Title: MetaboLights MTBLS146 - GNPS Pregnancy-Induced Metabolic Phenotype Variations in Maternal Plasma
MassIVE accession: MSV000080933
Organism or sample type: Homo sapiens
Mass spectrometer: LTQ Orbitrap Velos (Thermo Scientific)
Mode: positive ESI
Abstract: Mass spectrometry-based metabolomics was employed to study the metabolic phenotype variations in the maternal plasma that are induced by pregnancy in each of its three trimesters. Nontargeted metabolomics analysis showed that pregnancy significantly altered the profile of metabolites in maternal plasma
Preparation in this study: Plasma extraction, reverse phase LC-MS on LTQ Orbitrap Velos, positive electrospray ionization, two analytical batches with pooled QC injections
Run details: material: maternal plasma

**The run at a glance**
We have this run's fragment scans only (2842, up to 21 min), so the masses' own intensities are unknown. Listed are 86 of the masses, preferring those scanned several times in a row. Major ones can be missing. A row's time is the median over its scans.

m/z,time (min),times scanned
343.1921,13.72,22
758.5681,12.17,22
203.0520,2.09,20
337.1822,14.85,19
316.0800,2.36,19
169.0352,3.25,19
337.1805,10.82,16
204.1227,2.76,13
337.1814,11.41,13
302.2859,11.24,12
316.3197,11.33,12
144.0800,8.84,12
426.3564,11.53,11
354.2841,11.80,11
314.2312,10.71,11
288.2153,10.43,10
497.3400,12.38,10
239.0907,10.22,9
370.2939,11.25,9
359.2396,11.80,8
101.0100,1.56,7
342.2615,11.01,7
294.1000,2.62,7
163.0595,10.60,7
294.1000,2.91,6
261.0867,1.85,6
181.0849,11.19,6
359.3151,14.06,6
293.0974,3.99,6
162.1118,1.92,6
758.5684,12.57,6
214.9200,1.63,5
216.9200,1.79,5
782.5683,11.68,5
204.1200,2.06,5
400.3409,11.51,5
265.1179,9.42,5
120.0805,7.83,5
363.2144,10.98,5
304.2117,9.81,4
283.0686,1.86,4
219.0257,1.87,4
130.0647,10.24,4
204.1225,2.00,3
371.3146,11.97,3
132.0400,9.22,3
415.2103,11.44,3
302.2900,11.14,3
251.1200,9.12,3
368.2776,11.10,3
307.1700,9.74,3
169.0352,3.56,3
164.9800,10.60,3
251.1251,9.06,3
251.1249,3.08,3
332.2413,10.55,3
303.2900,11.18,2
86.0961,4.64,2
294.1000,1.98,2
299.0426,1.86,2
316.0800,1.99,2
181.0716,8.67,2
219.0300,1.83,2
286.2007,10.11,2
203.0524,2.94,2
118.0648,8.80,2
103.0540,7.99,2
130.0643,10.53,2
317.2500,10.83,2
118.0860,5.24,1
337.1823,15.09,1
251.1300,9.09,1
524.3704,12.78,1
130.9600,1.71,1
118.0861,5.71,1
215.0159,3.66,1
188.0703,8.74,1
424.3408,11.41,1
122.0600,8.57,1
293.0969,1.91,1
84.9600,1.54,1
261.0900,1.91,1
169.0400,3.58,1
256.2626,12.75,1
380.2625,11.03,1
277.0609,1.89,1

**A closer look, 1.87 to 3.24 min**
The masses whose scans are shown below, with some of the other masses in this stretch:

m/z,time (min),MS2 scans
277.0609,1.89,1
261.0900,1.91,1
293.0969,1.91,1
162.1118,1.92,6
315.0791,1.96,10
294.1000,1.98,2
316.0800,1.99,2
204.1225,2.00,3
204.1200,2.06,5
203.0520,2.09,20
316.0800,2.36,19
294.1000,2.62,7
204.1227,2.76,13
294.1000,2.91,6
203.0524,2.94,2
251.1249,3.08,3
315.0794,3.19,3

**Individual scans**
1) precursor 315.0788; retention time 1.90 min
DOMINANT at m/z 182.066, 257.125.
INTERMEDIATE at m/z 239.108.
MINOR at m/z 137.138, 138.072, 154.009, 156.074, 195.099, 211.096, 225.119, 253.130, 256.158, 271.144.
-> Ion formula probably C10H16N2NaO8+. This scan alone may not settle the call. Some main peaks are unassigned, so the spectrum may be mixed.

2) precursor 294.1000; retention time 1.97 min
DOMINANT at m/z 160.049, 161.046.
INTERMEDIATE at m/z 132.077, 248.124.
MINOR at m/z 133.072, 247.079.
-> Ion formula probably C10H17N2O8+. The selected precursor is its M+1 isotope peak.

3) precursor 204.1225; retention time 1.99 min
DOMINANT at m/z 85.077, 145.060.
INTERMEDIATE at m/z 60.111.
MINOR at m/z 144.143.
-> Ion formula probably C9H18NO4+. This scan alone may not settle the call. Some main peaks are unassigned, so the spectrum may be mixed.

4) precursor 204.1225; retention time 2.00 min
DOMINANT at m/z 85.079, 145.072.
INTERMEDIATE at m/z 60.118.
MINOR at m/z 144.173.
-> Ion formula C9H18NO4+; adduct and structure open. This scan alone may not settle the call. Some main peaks are unassigned, so the spectrum may be mixed.

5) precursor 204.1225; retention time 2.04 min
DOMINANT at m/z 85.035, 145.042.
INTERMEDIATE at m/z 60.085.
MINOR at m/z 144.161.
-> Ion formula C9H18NO4+; adduct and structure open. This scan alone may not settle the call. Some main peaks are unassigned, so the spectrum may be mixed.

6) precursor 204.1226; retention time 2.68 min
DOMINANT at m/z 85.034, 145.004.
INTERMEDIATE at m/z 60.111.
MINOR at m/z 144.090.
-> Ion formula probably C9H18NO4+. This scan alone may not settle the call. Some main peaks are unassigned, so the spectrum may be mixed.

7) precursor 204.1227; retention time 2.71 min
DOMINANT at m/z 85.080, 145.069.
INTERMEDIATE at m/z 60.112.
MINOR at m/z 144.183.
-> Ion formula probably C9H18NO4+. This scan alone may not settle the call. Some main peaks are unassigned, so the spectrum may be mixed.

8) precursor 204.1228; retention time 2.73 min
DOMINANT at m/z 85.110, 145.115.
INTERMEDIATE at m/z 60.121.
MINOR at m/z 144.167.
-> Ion formula probably C9H18NO4+. This scan alone may not settle the call. Some main peaks are unassigned, so the spectrum may be mixed.

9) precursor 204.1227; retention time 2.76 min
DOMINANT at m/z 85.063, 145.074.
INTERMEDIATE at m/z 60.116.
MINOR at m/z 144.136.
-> Ion formula probably C9H18NO4+. This scan alone may not settle the call. Some main peaks are unassigned, so the spectrum may be mixed.

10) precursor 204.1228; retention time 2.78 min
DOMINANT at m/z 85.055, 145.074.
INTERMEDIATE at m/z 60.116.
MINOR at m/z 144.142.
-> Ion formula probably C9H18NO4+. This scan alone may not settle the call. Some main peaks are unassigned, so the spectrum may be mixed.

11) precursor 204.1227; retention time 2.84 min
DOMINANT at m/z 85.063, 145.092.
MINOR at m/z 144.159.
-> Ion formula probably C9H18NO4+. This scan alone may not settle the call.
Annotated peaks: 85.063: C5H9O+ loss of C4H9NO3

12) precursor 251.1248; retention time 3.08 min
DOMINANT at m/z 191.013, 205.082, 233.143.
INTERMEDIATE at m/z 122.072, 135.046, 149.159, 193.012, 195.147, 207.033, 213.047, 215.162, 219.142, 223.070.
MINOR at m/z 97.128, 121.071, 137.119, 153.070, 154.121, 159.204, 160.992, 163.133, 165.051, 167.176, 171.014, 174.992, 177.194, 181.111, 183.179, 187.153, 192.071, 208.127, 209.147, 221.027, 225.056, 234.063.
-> Ion formula probably C12H20NaO4+. This ion alone may not settle the call. Some main peaks are unassigned, so the spectrum may be mixed.

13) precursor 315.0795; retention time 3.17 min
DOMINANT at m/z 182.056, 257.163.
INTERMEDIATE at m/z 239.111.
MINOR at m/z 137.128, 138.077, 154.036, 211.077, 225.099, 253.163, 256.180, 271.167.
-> Ion formula probably C10H16N2NaO8+. This scan alone may not settle the call. Some main peaks are unassigned, so the spectrum may be mixed.

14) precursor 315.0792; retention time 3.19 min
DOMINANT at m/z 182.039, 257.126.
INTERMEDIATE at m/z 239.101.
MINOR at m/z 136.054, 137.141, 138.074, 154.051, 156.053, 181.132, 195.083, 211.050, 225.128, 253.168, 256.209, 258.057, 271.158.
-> Ion formula probably C10H16N2NaO8+. Some main peaks are unassigned, so the spectrum may be mixed.

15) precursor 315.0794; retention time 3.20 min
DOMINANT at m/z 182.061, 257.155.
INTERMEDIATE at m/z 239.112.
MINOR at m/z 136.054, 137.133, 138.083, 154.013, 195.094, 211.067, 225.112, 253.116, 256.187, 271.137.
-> Ion formula probably C10H16N2NaO8+. This scan alone may not settle the call. Some main peaks are unassigned, so the spectrum may be mixed.

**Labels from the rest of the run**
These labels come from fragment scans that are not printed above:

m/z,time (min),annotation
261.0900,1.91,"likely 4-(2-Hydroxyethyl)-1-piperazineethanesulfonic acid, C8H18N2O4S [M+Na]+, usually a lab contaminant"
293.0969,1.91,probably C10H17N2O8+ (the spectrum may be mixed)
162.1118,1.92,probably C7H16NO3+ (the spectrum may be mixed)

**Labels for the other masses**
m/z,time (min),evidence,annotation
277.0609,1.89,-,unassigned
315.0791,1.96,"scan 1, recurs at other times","tentatively C10H16N2NaO8+ (the spectrum may be mixed) (perhaps background, or a peak's tail)"
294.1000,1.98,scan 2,perhaps an isotope peak of C10H17N2O8+
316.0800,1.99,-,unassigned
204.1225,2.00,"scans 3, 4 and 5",tentatively C9H18NO4+ (the spectrum may be mixed)
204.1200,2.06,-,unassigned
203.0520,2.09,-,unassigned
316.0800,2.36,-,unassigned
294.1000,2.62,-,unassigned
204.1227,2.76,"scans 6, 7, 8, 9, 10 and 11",tentatively C9H18NO4+ (the spectrum may be mixed)
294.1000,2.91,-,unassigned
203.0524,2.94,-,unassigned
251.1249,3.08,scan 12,tentatively C12H20NaO4+ (the spectrum may be mixed)
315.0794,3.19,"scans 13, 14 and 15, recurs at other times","tentatively C10H16N2NaO8+ (the spectrum may be mixed) (perhaps background, or a peak's tail)"